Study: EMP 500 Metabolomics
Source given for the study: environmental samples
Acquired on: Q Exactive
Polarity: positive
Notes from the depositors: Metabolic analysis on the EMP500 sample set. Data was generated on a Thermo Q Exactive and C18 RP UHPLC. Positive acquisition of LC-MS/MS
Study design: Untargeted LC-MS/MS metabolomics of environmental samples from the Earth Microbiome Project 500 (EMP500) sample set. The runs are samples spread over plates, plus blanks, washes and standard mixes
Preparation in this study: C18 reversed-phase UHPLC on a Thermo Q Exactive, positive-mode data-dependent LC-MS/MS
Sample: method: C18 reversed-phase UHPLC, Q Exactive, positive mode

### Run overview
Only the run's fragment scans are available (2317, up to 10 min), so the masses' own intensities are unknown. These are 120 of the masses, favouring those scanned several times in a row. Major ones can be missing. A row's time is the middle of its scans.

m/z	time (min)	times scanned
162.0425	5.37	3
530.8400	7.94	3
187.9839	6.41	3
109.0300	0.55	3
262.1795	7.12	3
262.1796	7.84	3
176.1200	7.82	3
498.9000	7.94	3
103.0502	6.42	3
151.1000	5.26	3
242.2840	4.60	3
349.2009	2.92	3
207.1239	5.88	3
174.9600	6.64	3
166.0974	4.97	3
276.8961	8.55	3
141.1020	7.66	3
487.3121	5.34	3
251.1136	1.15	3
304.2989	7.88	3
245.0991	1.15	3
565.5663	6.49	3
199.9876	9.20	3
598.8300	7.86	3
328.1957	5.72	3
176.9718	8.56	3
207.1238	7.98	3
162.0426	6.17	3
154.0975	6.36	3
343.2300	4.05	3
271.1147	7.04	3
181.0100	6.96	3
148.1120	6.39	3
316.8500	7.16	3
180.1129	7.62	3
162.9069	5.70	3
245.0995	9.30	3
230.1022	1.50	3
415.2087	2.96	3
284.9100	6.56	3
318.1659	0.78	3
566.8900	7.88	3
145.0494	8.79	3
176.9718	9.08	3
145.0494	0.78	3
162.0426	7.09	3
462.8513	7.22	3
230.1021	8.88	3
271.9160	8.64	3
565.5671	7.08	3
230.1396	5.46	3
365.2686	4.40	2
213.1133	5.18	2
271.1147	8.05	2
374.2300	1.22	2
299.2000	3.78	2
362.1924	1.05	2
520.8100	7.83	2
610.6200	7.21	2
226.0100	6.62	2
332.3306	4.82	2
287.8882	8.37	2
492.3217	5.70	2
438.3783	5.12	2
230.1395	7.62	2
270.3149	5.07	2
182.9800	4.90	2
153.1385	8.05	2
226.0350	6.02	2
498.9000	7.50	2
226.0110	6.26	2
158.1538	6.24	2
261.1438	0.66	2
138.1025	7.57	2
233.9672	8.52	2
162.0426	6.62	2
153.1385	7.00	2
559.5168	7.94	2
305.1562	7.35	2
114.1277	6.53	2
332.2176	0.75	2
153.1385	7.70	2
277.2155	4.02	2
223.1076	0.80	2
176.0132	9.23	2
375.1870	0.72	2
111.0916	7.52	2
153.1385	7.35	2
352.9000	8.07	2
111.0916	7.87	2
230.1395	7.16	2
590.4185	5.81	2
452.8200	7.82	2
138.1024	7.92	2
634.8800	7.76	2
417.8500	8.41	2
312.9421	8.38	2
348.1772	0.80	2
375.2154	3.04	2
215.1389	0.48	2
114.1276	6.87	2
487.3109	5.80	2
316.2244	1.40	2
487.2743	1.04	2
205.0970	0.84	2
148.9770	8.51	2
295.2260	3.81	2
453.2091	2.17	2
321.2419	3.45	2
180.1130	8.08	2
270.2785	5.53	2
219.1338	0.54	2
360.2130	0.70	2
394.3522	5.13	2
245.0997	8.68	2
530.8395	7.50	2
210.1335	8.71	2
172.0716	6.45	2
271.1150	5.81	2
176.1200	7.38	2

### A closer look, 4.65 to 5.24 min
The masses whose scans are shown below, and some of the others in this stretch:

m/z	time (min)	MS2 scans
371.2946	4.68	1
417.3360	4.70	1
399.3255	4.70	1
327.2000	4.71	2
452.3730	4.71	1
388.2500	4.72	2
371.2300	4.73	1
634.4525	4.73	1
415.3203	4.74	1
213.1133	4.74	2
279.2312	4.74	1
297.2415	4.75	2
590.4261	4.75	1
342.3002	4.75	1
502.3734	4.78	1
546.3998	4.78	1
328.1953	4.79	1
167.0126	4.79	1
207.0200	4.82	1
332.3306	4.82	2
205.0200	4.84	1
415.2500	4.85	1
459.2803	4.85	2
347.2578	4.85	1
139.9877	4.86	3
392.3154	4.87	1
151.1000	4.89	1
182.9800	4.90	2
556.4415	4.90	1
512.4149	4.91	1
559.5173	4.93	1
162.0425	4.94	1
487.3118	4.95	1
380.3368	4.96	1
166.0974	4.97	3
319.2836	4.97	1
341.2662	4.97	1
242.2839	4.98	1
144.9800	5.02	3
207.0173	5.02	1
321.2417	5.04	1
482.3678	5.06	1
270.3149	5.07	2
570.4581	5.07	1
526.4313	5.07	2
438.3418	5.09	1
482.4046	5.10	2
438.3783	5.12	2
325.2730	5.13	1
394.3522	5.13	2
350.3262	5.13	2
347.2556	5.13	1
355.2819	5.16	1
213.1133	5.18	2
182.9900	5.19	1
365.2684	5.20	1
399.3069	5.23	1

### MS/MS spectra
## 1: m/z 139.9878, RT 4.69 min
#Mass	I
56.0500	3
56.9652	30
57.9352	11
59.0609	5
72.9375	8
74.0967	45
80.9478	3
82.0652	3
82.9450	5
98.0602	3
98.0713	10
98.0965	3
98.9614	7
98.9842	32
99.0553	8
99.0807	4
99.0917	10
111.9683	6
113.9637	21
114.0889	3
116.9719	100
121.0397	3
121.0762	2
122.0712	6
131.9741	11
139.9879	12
Likely inorganic or metal-containing ion.

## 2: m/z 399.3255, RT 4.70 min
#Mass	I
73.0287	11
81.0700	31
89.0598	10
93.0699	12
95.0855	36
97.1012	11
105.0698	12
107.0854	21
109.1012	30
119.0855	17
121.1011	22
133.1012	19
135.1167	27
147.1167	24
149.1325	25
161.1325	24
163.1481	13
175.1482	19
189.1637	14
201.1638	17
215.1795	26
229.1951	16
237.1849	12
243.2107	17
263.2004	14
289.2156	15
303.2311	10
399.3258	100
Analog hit: ChenoDeoxyCholic acid | CC(CCC(=O)O)C1CCC2C3C(O)CC4CC(O)CCC4(C)C3CCC12C | [M+H-2H2O]+ | delta +42.0470 | +C3H6. That gives C27H43O2+.
Peak formulas, by exact mass: 399.3258: C27H43O2+ (precursor); 303.2311: C20H31O2+; 289.2156: C19H29O2+; 263.2004: C17H27O2+; 243.2107: C18H27+; 237.1849: C15H25O2+; 229.1951: C17H25+; 215.1795: C16H23+; 201.1638: C15H21+; 189.1637: C14H21+; 175.1482: C13H19+; 163.1481: C12H19+; 161.1325: C12H17+; 149.1325: C11H17+; 147.1167: C11H15+; 135.1167: C10H15+; 133.1012: C10H13+; 121.1011: C9H13+; 119.0855: C9H11+; 109.1012: C8H13+; 107.0854: C8H11+; 105.0698: C8H9+; 97.1012: C7H13+; 95.0855: C7H11+; 93.0699: C7H9+; 81.0700: C6H9+

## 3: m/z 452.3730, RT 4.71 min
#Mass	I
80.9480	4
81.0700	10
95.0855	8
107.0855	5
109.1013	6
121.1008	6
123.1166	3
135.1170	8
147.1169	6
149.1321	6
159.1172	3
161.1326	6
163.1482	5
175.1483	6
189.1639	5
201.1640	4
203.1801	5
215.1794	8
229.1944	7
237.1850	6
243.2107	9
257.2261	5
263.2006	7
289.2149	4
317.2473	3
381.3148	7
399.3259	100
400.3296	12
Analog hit: ChenoDeoxyCholic acid | CC(CCC(=O)O)C1CCC2C3C(O)CC4CC(O)CCC4(C)C3CCC12C | [M+NH4]+ | delta +42.0470 | +C3H6. So [M+NH4]+ of C27H46O4. The formula is firmer than the structure.
Peak formulas, by exact mass: 399.3259: C27H43O2+; 381.3148: C27H41O+; 263.2006: C17H27O2+; 243.2107: C18H27+; 237.1850: C15H25O2+; 229.1944: C17H25+; 215.1794: C16H23+; 203.1801: C15H23+; 201.1640: C15H21+; 189.1639: C14H21+; 175.1483: C13H19+; 163.1482: C12H19+; 161.1326: C12H17+; 159.1172: C12H15+; 149.1321: C11H17+; 147.1169: C11H15+; 135.1170: C10H15+; 123.1166: C9H15+; 121.1008: C9H13+; 109.1013: C8H13+; 107.0855: C8H11+; 95.0855: C7H11+; 81.0700: C6H9+

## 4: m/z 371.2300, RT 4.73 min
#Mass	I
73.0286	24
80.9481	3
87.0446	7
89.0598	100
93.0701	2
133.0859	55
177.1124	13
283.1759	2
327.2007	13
[M+H]+ of C16H34O9; probably Octaethylene glycol, OCCOCCOCCOCCOCCOCCOCCOCCO or a near isomer.
Possible structures for C16H34O9 [M+H]+ (probability): Octaethylene glycol, OCCOCCOCCOCCOCCOCCOCCOCCO (46%); something else (54%)
Peak formulas, by exact mass: 327.2007: C14H31O8+; 177.1124: C8H17O4+; 133.0859: C6H13O3+; 89.0598: C4H9O2+; 87.0446: C4H7O2+; 73.0286: C3H5O2+

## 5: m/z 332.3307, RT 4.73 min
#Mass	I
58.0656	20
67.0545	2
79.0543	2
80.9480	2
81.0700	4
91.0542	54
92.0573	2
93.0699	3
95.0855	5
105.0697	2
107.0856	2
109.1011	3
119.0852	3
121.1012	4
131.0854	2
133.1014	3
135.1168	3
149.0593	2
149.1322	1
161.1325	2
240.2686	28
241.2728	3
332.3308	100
[M]+ of C23H42N; probably Benzyl-dimethyl-tetradecylammonium, CCCCCCCCCCCCCC[N+](C)(C)Cc1ccccc1 or a near isomer. Class: Benzene and substituted derivatives.
Peak formulas, by exact mass: 332.3308: C23H42N+ (precursor); 240.2686: C16H34N+; 135.1168: C10H15+; 133.1014: C10H13+; 121.1012: C9H13+; 119.0852: C9H11+; 109.1011: C8H13+; 95.0855: C7H11+; 93.0699: C7H9+; 91.0542: C7H7+; 81.0700: C6H9+; 58.0656: C3H8N+

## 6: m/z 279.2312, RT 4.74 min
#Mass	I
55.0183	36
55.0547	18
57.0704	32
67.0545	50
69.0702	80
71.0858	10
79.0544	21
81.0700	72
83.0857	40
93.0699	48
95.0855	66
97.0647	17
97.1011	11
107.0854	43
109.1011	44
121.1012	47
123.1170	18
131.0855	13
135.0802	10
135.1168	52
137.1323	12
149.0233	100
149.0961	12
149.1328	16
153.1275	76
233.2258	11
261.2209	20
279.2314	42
Composition C18H31O2+; not identified further. Class: Fatty Acyls.
Peak formulas, by exact mass: 279.2314: C18H31O2+ (precursor); 261.2209: C18H29O+; 233.2258: C17H29+; 153.1275: C10H17O+; 149.1328: C11H17+; 149.0961: C10H13O+; 137.1323: C10H17+; 135.1168: C10H15+; 135.0802: C9H11O+; 131.0855: C10H11+; 123.1170: C9H15+; 121.1012: C9H13+; 109.1011: C8H13+; 107.0854: C8H11+; 97.1011: C7H13+; 97.0647: C6H9O+; 95.0855: C7H11+; 93.0699: C7H9+; 83.0857: C6H11+; 81.0700: C6H9+; 79.0544: C6H7+; 71.0858: C5H11+; 69.0702: C5H9+; 67.0545: C5H7+; 57.0704: C4H9+; 55.0547: C4H7+; 55.0183: C3H3O+

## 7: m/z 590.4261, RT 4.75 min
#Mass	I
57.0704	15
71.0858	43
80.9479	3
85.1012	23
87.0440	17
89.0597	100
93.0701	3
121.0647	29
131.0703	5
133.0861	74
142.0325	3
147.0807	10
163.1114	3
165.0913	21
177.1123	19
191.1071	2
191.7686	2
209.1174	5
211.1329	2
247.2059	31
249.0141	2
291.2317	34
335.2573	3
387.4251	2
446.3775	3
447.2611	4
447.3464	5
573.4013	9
Tentatively CCCCCCCCCc1ccc(OCCOCCOCCOCCOCCOCCOCCOCCO)cc1 or a related isomer (C31H56O9, [M+NH4]+). Class: Phenol ethers.
Possible structures for C31H56O9 [M+NH4]+ (probability): CCCCCCCCCc1ccc(OCCOCCOCCOCCOCCOCCOCCOCCO)cc1 (30%); CCCCCCC(C)(C)c1ccc(OCCOCCOCCOCCOCCOCCOCCOCCO)cc1 (20%); something else (50%)
Peak formulas, by exact mass: 573.4013: C31H57O9+; 447.3464: C28H47O4+; 291.2317: C19H31O2+; 247.2059: C17H27O+; 209.1174: C12H17O3+; 165.0913: C10H13O2+; 147.0807: C10H11O+; 131.0703: C6H11O3+; 121.0647: C8H9O+; 87.0440: C4H7O2+; 85.1012: C6H13+; 71.0858: C5H11+; 57.0704: C4H9+

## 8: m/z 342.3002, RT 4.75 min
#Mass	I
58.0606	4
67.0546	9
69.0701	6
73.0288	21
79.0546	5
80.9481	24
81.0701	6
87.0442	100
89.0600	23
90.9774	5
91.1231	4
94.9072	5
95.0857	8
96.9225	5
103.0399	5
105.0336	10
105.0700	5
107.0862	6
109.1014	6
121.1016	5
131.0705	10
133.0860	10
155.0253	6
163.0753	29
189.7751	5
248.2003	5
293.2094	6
Ion formula probably C20H40NO3+.
Peak formulas, by exact mass: 131.0705: C6H11O3+; 121.1016: C9H13+; 109.1014: C8H13+; 107.0862: C8H11+; 105.0700: C8H9+; 105.0336: C7H5O+; 103.0399: C4H7O3+; 95.0857: C7H11+; 87.0442: C4H7O2+; 81.0701: C6H9+; 79.0546: C6H7+; 73.0288: C3H5O2+; 69.0701: C5H9+; 67.0546: C5H7+

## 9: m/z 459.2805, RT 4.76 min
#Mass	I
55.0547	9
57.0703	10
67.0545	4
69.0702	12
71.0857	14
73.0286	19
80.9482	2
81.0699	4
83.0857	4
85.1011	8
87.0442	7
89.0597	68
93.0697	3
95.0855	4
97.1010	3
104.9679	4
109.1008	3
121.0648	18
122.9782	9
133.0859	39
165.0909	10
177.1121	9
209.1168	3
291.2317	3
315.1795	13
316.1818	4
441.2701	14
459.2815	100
[M+H]+ of C20H42O11, probably decaethylene glycol, OCCOCCOCCOCCOCCOCCOCCOCCOCCOCCO.
Possible structures for C20H42O11 [M+H]+ (probability): decaethylene glycol, OCCOCCOCCOCCOCCOCCOCCOCCOCCOCCO (79%); something else (21%)
Peak formulas, by exact mass: 459.2815: C20H43O11+ (precursor); 441.2701: C20H41O10+; 291.2317: C19H31O2+; 209.1168: C12H17O3+; 177.1121: C8H17O4+ (*CCOCCOCCOCCO); 165.0909: C10H13O2+; 133.0859: C6H13O3+ (*CCOCCOCCO); 121.0648: C8H9O+; 109.1008: C8H13+; 97.1010: C7H13+; 95.0855: C7H11+; 93.0697: C7H9+; 89.0597: C4H9O2+ (*CCOCCO); 87.0442: C4H7O2+; 85.1011: C6H13+; 83.0857: C6H11+; 81.0699: C6H9+; 73.0286: C3H5O2+; 71.0857: C5H11+; 69.0702: C5H9+; 67.0545: C5H7+; 57.0703: C4H9+; 55.0547: C4H7+

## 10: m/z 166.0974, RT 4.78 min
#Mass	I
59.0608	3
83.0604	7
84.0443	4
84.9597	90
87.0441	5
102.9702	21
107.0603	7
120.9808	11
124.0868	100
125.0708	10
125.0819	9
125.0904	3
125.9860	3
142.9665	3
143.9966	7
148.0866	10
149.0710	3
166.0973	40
Ion formula probably C8H12N3O+.

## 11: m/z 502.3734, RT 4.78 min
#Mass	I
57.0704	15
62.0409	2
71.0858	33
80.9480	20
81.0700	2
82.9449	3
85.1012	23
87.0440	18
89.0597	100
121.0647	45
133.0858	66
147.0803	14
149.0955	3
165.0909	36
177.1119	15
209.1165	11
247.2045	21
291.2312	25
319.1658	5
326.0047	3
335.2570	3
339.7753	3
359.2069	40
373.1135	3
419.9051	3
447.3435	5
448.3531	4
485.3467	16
Likely formula C27H48O7 ([M+NH4]+, ion C27H52NO7+). Class: Benzene and substituted derivatives.
Possible structures for C27H48O7 [M+NH4]+ (probability): CCCCCCC(C)(C)c1ccc(OCCOCCOCCOCCOCCOCCO)cc1 (21%); CCCCCCCCCc1ccc(OCCOCCOCCOCCOCCOCCO)cc1 (14%); something else (65%)
Peak formulas, by exact mass: 485.3467: C27H49O7+; 359.2069: C18H31O7+; 209.1165: C12H17O3+; 165.0909: C10H13O2+; 147.0803: C10H11O+; 121.0647: C8H9O+; 87.0440: C4H7O2+; 85.1012: C6H13+; 71.0858: C5H11+; 57.0704: C4H9+

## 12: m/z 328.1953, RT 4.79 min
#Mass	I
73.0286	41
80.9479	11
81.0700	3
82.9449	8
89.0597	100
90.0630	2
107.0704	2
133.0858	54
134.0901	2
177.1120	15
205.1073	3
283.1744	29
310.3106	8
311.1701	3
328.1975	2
[M+NH4]+ of C13H26O8, probably O=COCCOCCOCCOCCOCCOCCO. Class: Carboxylic acids and derivatives.
Possible structures for C13H26O8 [M+NH4]+ (probability): O=COCCOCCOCCOCCOCCOCCO (75%); something else (25%)
Peak formulas, by exact mass: 328.1975: C13H30NO8+ (precursor); 283.1744: C12H27O7+; 177.1120: C8H17O4+ (*CCOCCOCCOCCO); 133.0858: C6H13O3+ (*CCOCCOCCO); 89.0597: C4H9O2+ (*CCOCCO); 73.0286: C3H5O2+

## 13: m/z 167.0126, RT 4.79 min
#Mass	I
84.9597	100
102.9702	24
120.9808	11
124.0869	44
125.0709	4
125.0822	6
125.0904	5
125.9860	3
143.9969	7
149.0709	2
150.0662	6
Probably not a sample metabolite as such: calcium adduct ion, CaC5H7N2O2+.

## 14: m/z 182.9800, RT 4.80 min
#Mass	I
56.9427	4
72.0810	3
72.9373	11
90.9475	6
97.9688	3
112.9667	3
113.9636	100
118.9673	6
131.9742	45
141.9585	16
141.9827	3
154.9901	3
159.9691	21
Likely inorganic or metal-containing ion.

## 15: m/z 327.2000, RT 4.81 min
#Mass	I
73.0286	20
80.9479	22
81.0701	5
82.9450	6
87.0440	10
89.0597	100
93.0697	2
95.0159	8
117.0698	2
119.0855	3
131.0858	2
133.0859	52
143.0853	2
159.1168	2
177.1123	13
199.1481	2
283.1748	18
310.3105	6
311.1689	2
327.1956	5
[M+H]+ of C14H30O8, probably heptaethylene glycol, OCCOCCOCCOCCOCCOCCOCCO. Class: Organooxygen compounds.
Possible structures for C14H30O8 [M+H]+ (probability): heptaethylene glycol, OCCOCCOCCOCCOCCOCCOCCO (71%); something else (29%)
Peak formulas, by exact mass: 283.1748: C12H27O7+; 177.1123: C8H17O4+ (*CCOCCOCCOCCO); 133.0859: C6H13O3+ (*CCOCCOCCO); 89.0597: C4H9O2+ (*CCOCCO); 87.0440: C4H7O2+; 81.0701: C6H9+; 73.0286: C3H5O2+

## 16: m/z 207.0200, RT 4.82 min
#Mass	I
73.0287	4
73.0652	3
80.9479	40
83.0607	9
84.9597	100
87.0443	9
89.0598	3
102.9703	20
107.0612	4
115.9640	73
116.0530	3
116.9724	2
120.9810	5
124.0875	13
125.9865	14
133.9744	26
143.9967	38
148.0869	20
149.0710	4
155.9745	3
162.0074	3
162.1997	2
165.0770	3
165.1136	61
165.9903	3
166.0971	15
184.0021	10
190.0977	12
Likely inorganic or metal-containing ion. This scan alone may not settle the call.

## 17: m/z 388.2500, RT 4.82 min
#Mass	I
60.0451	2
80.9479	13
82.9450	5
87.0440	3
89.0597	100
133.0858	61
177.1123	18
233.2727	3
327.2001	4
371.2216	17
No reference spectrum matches. Candidate ion formulas, none certain: C20H38NO4S+ 0.24. Low-mass fragments fit 133.0858 C6H13O3+, 89.0597 C4H9O2+.

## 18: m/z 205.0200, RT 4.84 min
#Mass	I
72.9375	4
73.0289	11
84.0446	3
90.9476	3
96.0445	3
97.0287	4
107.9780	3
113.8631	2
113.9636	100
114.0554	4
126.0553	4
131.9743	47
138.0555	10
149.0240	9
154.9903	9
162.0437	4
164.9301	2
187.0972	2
Probably not a sample metabolite as such: iron adduct ion, FeC4H13N4S+.

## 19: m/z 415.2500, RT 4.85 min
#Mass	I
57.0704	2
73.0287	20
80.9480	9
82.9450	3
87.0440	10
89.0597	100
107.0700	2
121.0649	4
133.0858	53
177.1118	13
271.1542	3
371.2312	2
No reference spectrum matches. Candidate ion formulas, none certain: C22H39O5S+ 0.66. Top candidate: [M+H]+ of C22H38O5S. If C22H39O5S+: peaks explained: 121.0649 C8H9O+, 87.0440 C4H7O2+, 73.0287 C3H5O2+.

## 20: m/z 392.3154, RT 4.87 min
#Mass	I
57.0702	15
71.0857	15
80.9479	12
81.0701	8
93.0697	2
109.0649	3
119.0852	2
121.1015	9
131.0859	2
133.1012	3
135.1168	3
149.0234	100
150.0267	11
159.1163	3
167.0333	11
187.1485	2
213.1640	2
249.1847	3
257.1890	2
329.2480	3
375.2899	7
Composition C24H42NO3+; not identified further.
Peak formulas, by exact mass: 375.2899: C24H39O3+; 149.0234: C8H5O3+; 121.1015: C9H13+; 81.0701: C6H9+; 71.0857: C5H11+; 57.0702: C4H9+

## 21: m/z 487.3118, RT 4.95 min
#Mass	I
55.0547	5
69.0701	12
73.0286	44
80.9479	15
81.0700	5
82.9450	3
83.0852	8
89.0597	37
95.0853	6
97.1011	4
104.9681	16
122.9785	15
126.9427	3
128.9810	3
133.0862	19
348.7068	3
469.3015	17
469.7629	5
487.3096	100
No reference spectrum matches. Candidate ion formulas, none certain: C22H47O11+ 0.73; C23H43N4O7+ 0.20. Top candidate: [M+H]+ of C22H46O11. If C22H47O11+: fragments: 469.3015 C22H45O10+, 133.0862 C6H13O3+, 128.9810 C4HO5+, 97.1011 C7H13+, 95.0853 C7H11+, 89.0597 C4H9O2+, 83.0852 C6H11+, 81.0700 C6H9+, 73.0286 C3H5O2+, 69.0701 C5H9+, 55.0547 C4H7+. Neutral losses: H2O to 469.3015.

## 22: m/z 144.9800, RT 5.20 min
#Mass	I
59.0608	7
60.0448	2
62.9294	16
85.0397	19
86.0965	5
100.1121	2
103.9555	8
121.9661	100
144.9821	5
Likely inorganic or metal-containing ion. This scan alone may not settle the call.

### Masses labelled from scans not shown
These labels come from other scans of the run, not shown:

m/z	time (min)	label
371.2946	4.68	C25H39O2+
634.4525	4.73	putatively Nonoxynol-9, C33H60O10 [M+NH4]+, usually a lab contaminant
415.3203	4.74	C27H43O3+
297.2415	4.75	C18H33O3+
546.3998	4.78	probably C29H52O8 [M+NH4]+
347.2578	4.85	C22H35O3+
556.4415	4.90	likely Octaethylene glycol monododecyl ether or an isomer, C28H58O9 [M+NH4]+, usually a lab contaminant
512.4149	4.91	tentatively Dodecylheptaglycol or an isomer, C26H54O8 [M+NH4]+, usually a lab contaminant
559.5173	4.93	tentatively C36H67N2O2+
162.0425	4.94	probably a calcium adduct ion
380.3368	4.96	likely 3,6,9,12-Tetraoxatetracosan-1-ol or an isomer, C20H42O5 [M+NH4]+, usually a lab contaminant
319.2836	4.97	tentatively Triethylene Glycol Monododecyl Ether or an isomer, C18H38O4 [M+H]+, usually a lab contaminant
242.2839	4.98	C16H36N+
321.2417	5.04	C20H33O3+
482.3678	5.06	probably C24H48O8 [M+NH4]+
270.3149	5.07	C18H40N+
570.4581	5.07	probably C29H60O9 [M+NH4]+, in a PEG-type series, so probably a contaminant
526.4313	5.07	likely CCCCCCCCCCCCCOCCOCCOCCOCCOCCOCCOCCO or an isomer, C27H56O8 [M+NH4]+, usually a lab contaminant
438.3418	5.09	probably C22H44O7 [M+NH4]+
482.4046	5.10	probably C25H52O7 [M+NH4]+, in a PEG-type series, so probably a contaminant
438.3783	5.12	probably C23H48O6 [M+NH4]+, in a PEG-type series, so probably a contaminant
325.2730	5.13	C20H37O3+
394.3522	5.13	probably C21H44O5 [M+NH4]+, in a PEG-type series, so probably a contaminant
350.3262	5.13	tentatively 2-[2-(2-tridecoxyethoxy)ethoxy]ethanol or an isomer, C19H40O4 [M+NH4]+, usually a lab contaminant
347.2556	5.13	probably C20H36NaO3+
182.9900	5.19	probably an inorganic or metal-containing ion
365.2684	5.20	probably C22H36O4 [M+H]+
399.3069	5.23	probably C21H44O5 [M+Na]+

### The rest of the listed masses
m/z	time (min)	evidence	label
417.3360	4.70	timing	probably [M+H-H2O]+ of the molecule that gives 452.3730 (C27H46O4)
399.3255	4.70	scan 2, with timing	probably [M+H-2H2O]+ of the molecule that gives 452.3730 (C27H46O4)
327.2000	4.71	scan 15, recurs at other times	likely heptaethylene glycol, C14H30O8 [M+H]+, usually a lab contaminant (perhaps background, or a peak's tail)
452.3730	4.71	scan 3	probably C27H46O4 [M+NH4]+
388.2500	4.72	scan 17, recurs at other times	unknown (perhaps background, or a peak's tail)
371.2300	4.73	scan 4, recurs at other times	likely Octaethylene glycol or an isomer, C16H34O9 [M+H]+, usually a lab contaminant (perhaps background, or a peak's tail)
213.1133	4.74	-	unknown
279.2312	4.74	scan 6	C18H31O2+
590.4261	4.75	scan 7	tentatively CCCCCCCCCc1ccc(OCCOCCOCCOCCOCCOCCOCCOCCO)cc1 or an isomer, C31H56O9 [M+NH4]+, usually a lab contaminant
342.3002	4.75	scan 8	tentatively C20H40NO3+
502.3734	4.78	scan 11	probably C27H48O7 [M+NH4]+
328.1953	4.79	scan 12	likely O=COCCOCCOCCOCCOCCOCCO, C13H26O8 [M+NH4]+, usually a lab contaminant
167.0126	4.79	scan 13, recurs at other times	probably a calcium adduct ion (perhaps background, or a peak's tail)
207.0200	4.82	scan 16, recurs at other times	probably an inorganic or metal-containing ion (perhaps background, or a peak's tail)
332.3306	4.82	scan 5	likely Benzyl-dimethyl-tetradecylammonium or an isomer, C23H42N [M]+, usually a lab contaminant
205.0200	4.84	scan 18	probably an iron adduct ion
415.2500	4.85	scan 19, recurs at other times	unknown (perhaps background, or a peak's tail)
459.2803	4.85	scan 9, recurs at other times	likely decaethylene glycol, C20H42O11 [M+H]+, usually a lab contaminant (perhaps background, or a peak's tail)
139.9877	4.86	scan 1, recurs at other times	probably an inorganic or metal-containing ion (perhaps background, or a peak's tail)
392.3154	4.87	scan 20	C24H42NO3+
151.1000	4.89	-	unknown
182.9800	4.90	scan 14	probably an inorganic or metal-containing ion
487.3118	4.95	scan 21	unknown
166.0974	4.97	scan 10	tentatively C8H12N3O+
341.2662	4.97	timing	probably [M+Na]+ of the molecule that gives 319.2836 (tentatively Triethylene Glycol Monododecyl Ether or an isomer), usually a lab contaminant
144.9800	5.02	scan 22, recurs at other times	probably an inorganic or metal-containing ion (perhaps background, or a peak's tail)
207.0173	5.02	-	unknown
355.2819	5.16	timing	probably [M+Na]+ of the molecule that gives 350.3262 (tentatively 2-[2-(2-tridecoxyethoxy)ethoxy]ethanol or an isomer), usually a lab contaminant
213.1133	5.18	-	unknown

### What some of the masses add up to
- At 4.71 min, 3 masses probably come from one molecule, C27H46O4: 452.3730 [M+NH4]+, 417.3360 [M+H-H2O]+ and 399.3255 [M+H-2H2O]+.
- At 4.97 min, 2 masses probably come from one molecule, tentatively Triethylene Glycol Monododecyl Ether or an isomer (C18H38O4), usually a lab contaminant: 319.2836 [M+H]+ and 341.2662 [M+Na]+.
- At 5.13 min, 2 masses probably come from one molecule, tentatively 2-[2-(2-tridecoxyethoxy)ethoxy]ethanol or an isomer (C19H40O4), usually a lab contaminant: 350.3262 [M+NH4]+ and 355.2819 [M+Na]+.